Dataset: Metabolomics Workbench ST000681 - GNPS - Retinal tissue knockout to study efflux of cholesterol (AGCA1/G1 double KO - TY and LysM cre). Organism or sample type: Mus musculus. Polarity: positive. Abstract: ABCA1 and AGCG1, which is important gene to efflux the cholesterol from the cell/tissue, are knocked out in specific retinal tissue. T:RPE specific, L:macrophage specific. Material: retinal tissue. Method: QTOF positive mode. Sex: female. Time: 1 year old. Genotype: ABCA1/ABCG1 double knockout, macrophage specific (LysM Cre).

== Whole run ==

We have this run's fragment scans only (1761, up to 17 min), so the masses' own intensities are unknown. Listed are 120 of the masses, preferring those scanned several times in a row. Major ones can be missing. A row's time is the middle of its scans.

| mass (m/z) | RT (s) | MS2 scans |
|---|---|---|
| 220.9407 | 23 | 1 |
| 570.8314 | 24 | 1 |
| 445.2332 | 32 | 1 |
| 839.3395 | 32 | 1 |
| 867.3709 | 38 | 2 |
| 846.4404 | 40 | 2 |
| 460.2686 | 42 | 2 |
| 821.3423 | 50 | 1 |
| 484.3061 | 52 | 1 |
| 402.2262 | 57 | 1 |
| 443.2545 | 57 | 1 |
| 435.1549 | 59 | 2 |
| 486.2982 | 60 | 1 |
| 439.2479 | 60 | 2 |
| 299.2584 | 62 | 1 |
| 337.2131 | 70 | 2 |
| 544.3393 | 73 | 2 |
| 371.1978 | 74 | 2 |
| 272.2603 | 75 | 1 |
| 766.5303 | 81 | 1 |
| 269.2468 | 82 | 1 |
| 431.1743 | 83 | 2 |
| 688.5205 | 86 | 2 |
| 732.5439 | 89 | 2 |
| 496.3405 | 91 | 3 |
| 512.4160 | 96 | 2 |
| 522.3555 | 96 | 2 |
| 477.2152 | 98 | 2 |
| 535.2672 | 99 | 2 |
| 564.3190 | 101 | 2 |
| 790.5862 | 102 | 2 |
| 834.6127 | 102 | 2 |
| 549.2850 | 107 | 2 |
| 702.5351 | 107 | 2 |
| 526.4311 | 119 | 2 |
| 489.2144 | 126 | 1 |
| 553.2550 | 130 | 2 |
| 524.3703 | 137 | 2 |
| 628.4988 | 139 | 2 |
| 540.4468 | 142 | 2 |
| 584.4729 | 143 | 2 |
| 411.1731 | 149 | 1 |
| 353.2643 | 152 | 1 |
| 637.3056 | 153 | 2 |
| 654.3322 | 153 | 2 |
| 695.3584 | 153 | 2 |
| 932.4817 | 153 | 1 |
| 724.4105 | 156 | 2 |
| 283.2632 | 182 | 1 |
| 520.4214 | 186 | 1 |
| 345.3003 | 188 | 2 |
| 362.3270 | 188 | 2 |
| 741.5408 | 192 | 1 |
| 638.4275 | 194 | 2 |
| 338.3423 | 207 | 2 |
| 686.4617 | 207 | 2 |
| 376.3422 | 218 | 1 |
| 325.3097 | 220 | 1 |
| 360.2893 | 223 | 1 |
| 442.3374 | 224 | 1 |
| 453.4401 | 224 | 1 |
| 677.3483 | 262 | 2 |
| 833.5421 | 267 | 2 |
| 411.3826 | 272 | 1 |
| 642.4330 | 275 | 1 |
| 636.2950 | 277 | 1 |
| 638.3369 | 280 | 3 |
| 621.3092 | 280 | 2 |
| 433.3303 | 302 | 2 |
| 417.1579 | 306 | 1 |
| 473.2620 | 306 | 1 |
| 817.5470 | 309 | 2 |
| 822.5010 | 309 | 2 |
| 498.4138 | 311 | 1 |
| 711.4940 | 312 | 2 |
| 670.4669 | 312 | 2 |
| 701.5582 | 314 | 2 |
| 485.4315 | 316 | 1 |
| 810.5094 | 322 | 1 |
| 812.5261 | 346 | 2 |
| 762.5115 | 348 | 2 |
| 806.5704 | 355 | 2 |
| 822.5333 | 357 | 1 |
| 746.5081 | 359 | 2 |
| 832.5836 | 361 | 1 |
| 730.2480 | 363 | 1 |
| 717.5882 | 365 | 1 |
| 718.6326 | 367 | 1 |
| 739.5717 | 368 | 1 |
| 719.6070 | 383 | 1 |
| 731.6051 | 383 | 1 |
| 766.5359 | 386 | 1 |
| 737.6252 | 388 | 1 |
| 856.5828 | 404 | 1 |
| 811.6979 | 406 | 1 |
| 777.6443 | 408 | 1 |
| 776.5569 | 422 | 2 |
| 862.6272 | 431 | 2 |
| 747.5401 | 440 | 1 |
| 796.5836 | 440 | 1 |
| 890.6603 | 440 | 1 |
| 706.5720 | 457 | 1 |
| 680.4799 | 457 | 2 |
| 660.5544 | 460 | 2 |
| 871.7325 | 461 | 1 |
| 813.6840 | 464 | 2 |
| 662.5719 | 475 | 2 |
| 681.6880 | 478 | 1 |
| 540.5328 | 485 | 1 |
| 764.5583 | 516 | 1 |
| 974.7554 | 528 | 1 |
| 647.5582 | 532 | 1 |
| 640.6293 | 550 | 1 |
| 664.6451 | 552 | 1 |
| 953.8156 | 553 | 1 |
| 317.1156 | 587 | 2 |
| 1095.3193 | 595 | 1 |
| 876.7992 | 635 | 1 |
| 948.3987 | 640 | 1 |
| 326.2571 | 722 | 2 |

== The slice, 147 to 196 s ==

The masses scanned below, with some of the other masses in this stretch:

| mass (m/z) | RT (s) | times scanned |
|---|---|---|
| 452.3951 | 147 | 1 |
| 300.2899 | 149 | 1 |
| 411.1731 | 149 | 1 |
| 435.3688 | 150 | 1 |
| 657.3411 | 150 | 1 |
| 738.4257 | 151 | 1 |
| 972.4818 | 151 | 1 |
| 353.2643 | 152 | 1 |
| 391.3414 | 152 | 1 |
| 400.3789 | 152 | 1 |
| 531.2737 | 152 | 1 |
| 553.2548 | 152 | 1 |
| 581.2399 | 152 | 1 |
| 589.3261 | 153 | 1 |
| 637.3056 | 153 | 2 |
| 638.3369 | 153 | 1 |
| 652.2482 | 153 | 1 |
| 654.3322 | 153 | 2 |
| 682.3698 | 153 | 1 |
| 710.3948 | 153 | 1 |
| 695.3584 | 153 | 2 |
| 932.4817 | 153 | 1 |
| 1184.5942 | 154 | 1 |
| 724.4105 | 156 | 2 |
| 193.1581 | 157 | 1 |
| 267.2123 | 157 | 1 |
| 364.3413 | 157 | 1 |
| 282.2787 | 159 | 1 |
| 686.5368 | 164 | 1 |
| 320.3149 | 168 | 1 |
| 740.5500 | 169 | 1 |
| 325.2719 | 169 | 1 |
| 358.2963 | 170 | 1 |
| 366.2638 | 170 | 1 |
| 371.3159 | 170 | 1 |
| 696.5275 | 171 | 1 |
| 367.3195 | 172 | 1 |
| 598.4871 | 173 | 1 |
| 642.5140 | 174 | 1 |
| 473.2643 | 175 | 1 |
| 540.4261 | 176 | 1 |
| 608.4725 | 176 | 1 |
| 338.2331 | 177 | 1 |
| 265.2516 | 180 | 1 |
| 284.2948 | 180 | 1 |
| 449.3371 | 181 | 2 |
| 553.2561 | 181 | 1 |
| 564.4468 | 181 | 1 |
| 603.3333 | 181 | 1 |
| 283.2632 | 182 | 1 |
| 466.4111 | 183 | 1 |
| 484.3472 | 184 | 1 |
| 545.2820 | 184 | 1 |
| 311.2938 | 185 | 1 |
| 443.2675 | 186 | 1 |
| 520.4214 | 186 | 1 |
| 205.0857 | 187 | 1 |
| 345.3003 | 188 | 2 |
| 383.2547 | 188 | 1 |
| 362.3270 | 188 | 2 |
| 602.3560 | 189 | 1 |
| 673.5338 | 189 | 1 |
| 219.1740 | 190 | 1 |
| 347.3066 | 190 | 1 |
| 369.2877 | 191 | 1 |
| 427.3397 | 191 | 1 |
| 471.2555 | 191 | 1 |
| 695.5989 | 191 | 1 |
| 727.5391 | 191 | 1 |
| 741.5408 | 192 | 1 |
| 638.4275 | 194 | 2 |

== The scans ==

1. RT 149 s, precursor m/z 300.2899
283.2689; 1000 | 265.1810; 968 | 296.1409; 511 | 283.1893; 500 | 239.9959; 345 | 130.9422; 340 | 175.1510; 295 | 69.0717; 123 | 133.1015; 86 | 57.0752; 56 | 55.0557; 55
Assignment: Ion formula probably C18H38NO2+. Much of the strong signal is not assigned to this ion.

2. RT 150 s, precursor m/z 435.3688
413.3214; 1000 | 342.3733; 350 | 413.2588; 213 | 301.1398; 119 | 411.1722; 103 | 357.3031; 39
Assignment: Ion formula probably C24H51O6+. Another ion of the same compound would help confirm this. Much of the strong signal is not assigned to this ion.

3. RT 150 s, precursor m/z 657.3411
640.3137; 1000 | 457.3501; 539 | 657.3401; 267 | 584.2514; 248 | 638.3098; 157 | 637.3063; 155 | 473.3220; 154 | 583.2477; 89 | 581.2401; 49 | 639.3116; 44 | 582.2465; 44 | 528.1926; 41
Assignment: Precursor loses NH3 to 640.3137. Ranked ion formulas (unconfirmed): C32H53N2O10S+, score 0.13; C39H44F3N4O2+, score 0.11.

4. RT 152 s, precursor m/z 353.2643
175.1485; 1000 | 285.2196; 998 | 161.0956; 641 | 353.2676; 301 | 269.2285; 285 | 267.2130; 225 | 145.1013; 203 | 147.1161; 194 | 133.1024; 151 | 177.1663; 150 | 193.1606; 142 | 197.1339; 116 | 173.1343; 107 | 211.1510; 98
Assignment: Fragments with one fitting formula: 145.1013 C11H13+, 133.1024 C10H13+.

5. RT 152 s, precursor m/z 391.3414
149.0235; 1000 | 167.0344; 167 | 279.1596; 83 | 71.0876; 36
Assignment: Ion formula probably C22H47O5+. The call may need more than this one scan.

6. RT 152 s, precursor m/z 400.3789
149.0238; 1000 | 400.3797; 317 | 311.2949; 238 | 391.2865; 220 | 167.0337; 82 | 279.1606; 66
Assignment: Likely formula C24H50NO3 ([M]+, ion C24H50NO3+).

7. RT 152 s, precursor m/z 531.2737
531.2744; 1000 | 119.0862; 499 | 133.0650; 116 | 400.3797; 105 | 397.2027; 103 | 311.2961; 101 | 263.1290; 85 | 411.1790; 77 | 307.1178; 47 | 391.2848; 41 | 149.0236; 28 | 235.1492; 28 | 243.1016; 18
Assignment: Fragments with one fitting formula: 119.0862 C9H11+. Ranked ion formulas (unconfirmed): C26H44O9P+, score 0.12; C25H43N2O8S+, score 0.09.

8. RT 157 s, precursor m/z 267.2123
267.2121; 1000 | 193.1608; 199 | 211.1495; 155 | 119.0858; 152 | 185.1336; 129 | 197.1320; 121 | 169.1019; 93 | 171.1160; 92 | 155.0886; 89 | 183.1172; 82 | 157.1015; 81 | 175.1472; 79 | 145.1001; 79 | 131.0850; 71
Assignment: Composition C20H27+; not identified further. (p = 1.00).
Peaks: m/z 267.2121 precursor; m/z 211.1495 C16H19+ (loss of C4H8); m/z 197.1320 C15H17+ (loss of C5H10); m/z 185.1336 C14H17+ (loss of C6H10); m/z 183.1172 C14H15+ (loss of C6H12); m/z 171.1160 C13H15+ (loss of C7H12); m/z 169.1019 C13H13+ (loss of C7H14); m/z 157.1015 C12H13+ (loss of C8H14); m/z 131.0850 C10H11+ (loss of C10H16); m/z 119.0858 C9H11+ (loss of C11H16)

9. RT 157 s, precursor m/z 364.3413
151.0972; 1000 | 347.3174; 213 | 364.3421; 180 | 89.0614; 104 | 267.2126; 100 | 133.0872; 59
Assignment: [M+NH4]+ of C20H42O4; probably 2-[2-(2-tetradecoxyethoxy)ethoxy]ethanol, CCCCCCCCCCCCCCOCCOCCOCCO or a near isomer. (p = 0.71).
Peaks: m/z 364.3421 precursor; m/z 347.3174 C20H43O4+ (loss of NH3); m/z 151.0972 C6H15O4+

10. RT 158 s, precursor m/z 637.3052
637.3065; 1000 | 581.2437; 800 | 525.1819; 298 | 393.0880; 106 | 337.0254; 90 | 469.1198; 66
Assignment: Ion formula probably C33H51O8P2+. Another ion of the same compound would help confirm this. (p = 0.76).
Peaks: m/z 637.3065 precursor; m/z 581.2437 C29H43O8P2+ (loss of C4H8); m/z 525.1819 C25H35O8P2+ (loss of C8H16); m/z 469.1198 C21H27O8P2+ (loss of C12H24); m/z 393.0880 C15H23O8P2+

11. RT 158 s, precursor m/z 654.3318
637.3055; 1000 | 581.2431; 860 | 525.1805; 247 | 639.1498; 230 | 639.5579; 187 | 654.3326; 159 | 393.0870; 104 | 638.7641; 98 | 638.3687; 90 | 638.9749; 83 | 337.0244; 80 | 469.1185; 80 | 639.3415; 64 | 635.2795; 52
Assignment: [M+NH4]+ of C33H50O8P2; best candidate, uncertain: CC(C)(C)c1ccc(OP2(=O)OCC3(CO2)COP(=O)(Oc2ccc(C(C)(C)C)cc2C(C)(C)C)OC3)c(C(C)(C)C)c1. (p = 0.51).
Peaks: m/z 654.3326 precursor; m/z 637.3055 C33H51O8P2+ (loss of NH3); m/z 581.2431 C29H43O8P2+ (loss of C4H11N); m/z 525.1805 C25H35O8P2+ (loss of C8H19N); m/z 469.1185 C21H27O8P2+ (loss of C12H27N); m/z 393.0870 C15H23O8P2+
Possible structures for C33H50O8P2 [M+NH4]+ (probability): CC(C)(C)c1ccc(OP2(=O)OCC3(CO2)COP(=O)(Oc2ccc(C(C)(C)C)cc2C(C)(C)C)OC3)c(C(C)(C)C)c1 0.51; other 0.49

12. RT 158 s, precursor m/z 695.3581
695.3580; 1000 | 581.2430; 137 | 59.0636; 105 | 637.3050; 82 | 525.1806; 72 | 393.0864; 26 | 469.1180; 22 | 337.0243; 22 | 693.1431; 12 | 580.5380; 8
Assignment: Ion formula probably C35H57N2O8P2+. Another ion of the same compound would help confirm this. (p = 0.75).
Peaks: m/z 695.3580 precursor; m/z 637.3050 C33H51O8P2+ (loss of C2H6N2); m/z 581.2430 C29H43O8P2+ (loss of C6H14N2); m/z 525.1806 C25H35O8P2+ (loss of C10H22N2); m/z 469.1180 C21H27O8P2+

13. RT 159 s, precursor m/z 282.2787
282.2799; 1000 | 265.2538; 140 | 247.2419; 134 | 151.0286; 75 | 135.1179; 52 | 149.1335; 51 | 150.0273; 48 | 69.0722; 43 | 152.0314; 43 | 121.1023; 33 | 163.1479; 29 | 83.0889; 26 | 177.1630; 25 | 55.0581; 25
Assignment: Ion formula probably C18H36NO+. (p = 0.53).
Peaks: m/z 282.2799 precursor; m/z 265.2538 C18H33O+ (loss of NH3); m/z 247.2419 C18H31+ (loss of H2O + NH3); m/z 149.1335 C11H17+; m/z 135.1179 C10H15+; m/z 121.1023 C9H13+

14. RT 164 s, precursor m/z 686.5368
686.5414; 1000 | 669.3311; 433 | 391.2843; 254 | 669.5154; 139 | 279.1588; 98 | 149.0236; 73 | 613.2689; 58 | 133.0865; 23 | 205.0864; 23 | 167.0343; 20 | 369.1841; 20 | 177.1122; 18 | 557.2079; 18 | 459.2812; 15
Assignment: Composition C35H76NO11+; not identified further.

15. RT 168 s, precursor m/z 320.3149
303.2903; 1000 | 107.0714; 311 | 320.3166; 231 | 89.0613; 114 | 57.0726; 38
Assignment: Tentatively 2-(2-tetradecoxyethoxy)ethanol, CCCCCCCCCCCCCCOCCOCCO or a related isomer (C18H38O3, [M+NH4]+). (p = 0.61).
Peaks: m/z 320.3166 precursor; m/z 303.2903 C18H39O3+ (loss of NH3); m/z 107.0714 C4H11O3+

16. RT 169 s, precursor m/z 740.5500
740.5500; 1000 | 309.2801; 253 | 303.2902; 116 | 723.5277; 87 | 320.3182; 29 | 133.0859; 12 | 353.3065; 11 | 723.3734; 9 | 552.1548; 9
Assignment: Likely formula C38H74O12 ([M+NH4]+, ion C38H78NO12+). (p = 0.93). Likely class: Fatty Acyls.
Peaks: m/z 740.5500 precursor; m/z 723.5277 C38H75O12+ (loss of NH3); m/z 353.3065 C22H41O3+; m/z 309.2801 C20H37O2+; m/z 303.2902 C18H39O3+; m/z 133.0859 C6H13O3+
Possible structures for C38H74O12 [M+NH4]+ (probability): CCCCCCCCC=CCCCCCCCC(=O)OCCOCCOCCOCCOCCOCCOCCOCCOCCOCCO (in silico) 0.19; other 0.81

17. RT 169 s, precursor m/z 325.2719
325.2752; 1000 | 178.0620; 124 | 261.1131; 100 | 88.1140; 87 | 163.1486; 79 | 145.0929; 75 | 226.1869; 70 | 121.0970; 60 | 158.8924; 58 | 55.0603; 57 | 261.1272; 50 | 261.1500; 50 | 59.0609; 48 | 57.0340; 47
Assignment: Comes out with scan 15, and together they fit one molecule, C18H38O3, as [M+NH4]+ there and [M+Na]+ here. Without that clue: Fragments with one fitting formula: 121.0970 C4H13N2O2+, 59.0609 C2H7N2+, 57.0340 C3H5O+.

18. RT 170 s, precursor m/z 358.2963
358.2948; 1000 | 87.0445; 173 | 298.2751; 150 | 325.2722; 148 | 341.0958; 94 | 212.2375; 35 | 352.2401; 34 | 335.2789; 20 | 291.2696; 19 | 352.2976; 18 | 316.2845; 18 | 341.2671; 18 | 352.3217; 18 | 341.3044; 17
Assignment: Precursor loses C2H4O2 to 298.2751, C6H10O4 to 212.2375. Ranked ion formulas (unconfirmed): C20H40NO4+, score 0.93. Under C20H40NO4+: peaks explained: 341.2671 C20H37O4+, 316.2845 C18H38NO3+, 298.2751 C18H36NO2+, 212.2375 C14H30N+, 87.0445 C4H7O2+.

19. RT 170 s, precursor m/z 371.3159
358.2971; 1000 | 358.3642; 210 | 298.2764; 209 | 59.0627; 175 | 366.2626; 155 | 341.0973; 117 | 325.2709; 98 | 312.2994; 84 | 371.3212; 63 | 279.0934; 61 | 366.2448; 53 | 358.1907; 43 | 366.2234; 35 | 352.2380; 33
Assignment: Ion formula probably C22H43O4+. The call may need more than this one scan. Much of the strong signal is not assigned to this ion.

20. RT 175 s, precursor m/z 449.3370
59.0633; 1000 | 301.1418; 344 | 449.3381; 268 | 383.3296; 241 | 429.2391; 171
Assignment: Composition C26H45N2O4+; not identified further. Another ion of the same compound would help confirm this. Much of the strong signal is not assigned to this ion.

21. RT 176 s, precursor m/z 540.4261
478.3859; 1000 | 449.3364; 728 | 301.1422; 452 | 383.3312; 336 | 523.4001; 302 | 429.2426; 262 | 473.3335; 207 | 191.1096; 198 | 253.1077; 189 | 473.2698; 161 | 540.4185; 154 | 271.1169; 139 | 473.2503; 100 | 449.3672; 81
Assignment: Ion formula probably C31H58NO6+. Much of the strong signal is not assigned to this ion.

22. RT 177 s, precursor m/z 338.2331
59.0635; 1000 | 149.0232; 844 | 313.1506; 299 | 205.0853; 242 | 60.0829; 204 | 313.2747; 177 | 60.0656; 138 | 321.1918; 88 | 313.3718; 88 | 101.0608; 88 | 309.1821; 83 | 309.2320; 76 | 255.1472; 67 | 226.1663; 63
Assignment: Ion formula probably C19H32NO4+. Much of the strong signal is not assigned to this ion.

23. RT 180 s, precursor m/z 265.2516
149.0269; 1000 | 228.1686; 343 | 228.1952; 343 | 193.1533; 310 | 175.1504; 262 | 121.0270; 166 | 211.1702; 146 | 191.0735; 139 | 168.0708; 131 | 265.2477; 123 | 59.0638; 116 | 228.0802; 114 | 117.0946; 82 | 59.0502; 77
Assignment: Ion formula probably C18H33O+. Another ion of the same compound would help confirm this. Much of the strong signal is not assigned to this ion.

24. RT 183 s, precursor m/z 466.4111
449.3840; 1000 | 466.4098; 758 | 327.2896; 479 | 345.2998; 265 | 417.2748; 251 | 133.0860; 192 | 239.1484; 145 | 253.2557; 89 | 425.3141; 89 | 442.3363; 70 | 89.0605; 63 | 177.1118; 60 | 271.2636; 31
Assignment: Ion formula probably C25H56NO6+. The call may need more than this one scan. (p = 0.56).
Peaks: m/z 466.4098 precursor; m/z 449.3840 C25H53O6+ (loss of NH3); m/z 239.1484 C10H23O6+

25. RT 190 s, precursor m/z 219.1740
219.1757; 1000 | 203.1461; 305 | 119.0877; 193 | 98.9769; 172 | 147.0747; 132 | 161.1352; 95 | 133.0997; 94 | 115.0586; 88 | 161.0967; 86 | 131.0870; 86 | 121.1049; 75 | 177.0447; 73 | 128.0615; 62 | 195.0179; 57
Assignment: Ion formula probably C15H23O+. The call may need more than this one scan.

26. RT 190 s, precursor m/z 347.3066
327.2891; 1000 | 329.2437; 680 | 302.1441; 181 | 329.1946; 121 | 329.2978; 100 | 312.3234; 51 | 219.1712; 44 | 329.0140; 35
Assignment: Composition C20H41O4+; not identified further. What was isolated is the M+2 isotope of that ion.

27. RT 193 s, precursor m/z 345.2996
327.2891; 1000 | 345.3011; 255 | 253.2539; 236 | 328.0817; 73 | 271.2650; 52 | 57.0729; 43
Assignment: Composition C20H41O4+; not identified further. (p = 1.00). Likely class: Glycerolipids.
Peaks: m/z 345.3011 precursor; m/z 327.2891 C20H39O3+ (loss of H2O); m/z 271.2650 C17H35O2+ (loss of C3H6O2); m/z 253.2539 C17H33O+ (loss of C3H8O3)

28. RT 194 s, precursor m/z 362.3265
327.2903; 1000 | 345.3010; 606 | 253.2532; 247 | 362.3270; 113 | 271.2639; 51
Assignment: Probably MG 17:0, C20H40O4, as [M+NH4]+. (p = 0.83).
Peaks: m/z 362.3270 precursor; m/z 345.3010 C20H41O4+ (loss of NH3); m/z 327.2903 C20H39O3+ (loss of H2O + NH3); m/z 271.2639 C17H35O2+ (loss of C3H9NO2); m/z 253.2532 C17H33O+

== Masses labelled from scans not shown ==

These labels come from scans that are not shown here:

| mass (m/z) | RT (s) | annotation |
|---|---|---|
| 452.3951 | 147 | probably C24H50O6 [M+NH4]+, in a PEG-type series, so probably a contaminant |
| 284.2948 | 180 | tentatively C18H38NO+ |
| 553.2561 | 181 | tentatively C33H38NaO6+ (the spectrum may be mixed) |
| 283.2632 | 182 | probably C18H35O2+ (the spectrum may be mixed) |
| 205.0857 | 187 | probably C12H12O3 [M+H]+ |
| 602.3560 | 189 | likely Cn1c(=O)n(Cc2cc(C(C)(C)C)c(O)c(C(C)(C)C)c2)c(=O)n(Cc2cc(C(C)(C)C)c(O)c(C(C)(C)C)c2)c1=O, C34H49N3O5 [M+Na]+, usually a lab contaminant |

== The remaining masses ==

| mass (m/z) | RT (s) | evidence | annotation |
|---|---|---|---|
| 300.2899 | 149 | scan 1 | tentatively C18H38NO2+ (the spectrum may be mixed) |
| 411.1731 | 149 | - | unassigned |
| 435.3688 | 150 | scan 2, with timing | probably [M+H]+ of the molecule that gives 452.3951 (C24H50O6), in a PEG-type series, so probably a contaminant |
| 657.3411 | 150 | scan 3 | unassigned |
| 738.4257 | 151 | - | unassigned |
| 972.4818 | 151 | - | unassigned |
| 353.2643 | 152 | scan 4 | unassigned |
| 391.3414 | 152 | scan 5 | tentatively C22H47O5+ |
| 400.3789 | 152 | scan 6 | probably C24H50NO3 [M]+ |
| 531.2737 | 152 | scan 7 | unassigned |
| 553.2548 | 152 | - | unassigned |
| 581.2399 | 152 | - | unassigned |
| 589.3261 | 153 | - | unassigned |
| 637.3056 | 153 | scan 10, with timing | probably [M+H]+ of the molecule that gives 654.3322 (C33H50O8P2), usually a lab contaminant |
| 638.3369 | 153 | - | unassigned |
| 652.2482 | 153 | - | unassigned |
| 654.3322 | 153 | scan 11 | tentatively CC(C)(C)c1ccc(OP2(=O)OCC3(CO2)COP(=O)(Oc2ccc(C(C)(C)C)cc2C(C)(C)C)OC3)c(C(C)(C)C)c1, C33H50O8P2 [M+NH4]+, usually a lab contaminant |
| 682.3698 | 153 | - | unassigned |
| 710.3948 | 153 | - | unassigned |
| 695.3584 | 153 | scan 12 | tentatively C35H57N2O8P2+ |
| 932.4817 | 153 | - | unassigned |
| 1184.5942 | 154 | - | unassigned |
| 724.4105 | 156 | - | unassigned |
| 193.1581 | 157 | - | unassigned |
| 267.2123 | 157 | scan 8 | C20H27+ |
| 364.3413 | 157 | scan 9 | likely 2-[2-(2-tetradecoxyethoxy)ethoxy]ethanol or an isomer, C20H42O4 [M+NH4]+, usually a lab contaminant |
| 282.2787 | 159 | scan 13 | tentatively C18H36NO+ |
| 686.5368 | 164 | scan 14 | probably C35H76NO11+, in a PEG-type series, so probably a contaminant |
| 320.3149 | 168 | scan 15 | tentatively 2-(2-tetradecoxyethoxy)ethanol or an isomer, C18H38O3 [M+NH4]+, usually a lab contaminant |
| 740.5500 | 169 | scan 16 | probably C38H74O12 [M+NH4]+, in a PEG-type series, so probably a contaminant |
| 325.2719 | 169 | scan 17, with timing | probably [M+Na]+ of the molecule that gives 320.3149 (tentatively 2-(2-tetradecoxyethoxy)ethanol or an isomer), usually a lab contaminant |
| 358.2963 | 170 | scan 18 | unassigned |
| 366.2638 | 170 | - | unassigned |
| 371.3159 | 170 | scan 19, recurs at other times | tentatively C22H43O4+ (the spectrum may be mixed) (perhaps background, or a peak's tail) |
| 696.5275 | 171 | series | likely an ethoxylated polymer, one of a series 44.026 Da apart in neutral mass |
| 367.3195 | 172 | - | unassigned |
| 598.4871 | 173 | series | likely an ethoxylated polymer, one of a series 44.026 Da apart in neutral mass |
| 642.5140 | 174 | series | likely an ethoxylated polymer, one of a series 44.026 Da apart in neutral mass |
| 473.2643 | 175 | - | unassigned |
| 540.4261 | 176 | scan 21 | tentatively C31H58NO6+ (the spectrum may be mixed) |
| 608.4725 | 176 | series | likely an ethoxylated polymer, one of a series 44.026 Da apart in neutral mass |
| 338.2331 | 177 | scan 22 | tentatively C19H32NO4+ (the spectrum may be mixed) |
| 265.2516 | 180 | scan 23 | tentatively C18H33O+ (the spectrum may be mixed) |
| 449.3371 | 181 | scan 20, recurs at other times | probably C26H45N2O4+ (the spectrum may be mixed) (perhaps background, or a peak's tail) |
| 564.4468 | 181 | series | likely an ethoxylated polymer, one of a series 44.026 Da apart in neutral mass |
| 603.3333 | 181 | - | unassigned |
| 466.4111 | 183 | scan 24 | tentatively C25H56NO6+, in a PEG-type series, so probably a contaminant |
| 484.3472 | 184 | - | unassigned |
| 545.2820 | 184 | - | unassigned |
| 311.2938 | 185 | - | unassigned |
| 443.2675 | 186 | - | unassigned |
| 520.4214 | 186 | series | likely an ethoxylated polymer, one of a series 44.026 Da apart in neutral mass |
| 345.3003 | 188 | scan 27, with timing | probably [M+H]+ of the molecule that gives 362.3270 (likely MG 17:0) |
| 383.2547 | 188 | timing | probably [M+K]+ of the molecule that gives 362.3270 (likely MG 17:0) |
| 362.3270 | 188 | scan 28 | likely MG 17:0, C20H40O4 [M+NH4]+ |
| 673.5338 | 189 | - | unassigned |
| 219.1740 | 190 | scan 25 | tentatively C15H23O+ |
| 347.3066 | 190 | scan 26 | perhaps an isotope peak of C20H41O4+ |
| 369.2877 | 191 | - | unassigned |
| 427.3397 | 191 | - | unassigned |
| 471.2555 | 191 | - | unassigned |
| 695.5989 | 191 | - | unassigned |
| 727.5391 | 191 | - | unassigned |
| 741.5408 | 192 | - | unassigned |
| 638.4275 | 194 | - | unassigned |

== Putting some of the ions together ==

- At 147 s, 2 masses probably come from one molecule, C24H50O6, in a PEG-type series, so probably a contaminant: 452.3951 [M+NH4]+ and 435.3688 [M+H]+.
- At 153 s, 2 masses probably come from one molecule, tentatively CC(C)(C)c1ccc(OP2(=O)OCC3(CO2)COP(=O)(Oc2ccc(C(C)(C)C)cc2C(C)(C)C)OC3)c(C(C)(C)C)c1 (C33H50O8P2), usually a lab contaminant: 654.3322 [M+NH4]+ and 637.3056 [M+H]+.
- At 168 s, 2 masses probably come from one molecule, tentatively 2-(2-tetradecoxyethoxy)ethanol or an isomer (C18H38O3), usually a lab contaminant: 320.3149 [M+NH4]+ and 325.2719 [M+Na]+.
- At 188 s, 3 masses probably come from one molecule, likely MG 17:0 (C20H40O4): 362.3270 [M+NH4]+, 345.3003 [M+H]+ and 383.2547 [M+K]+.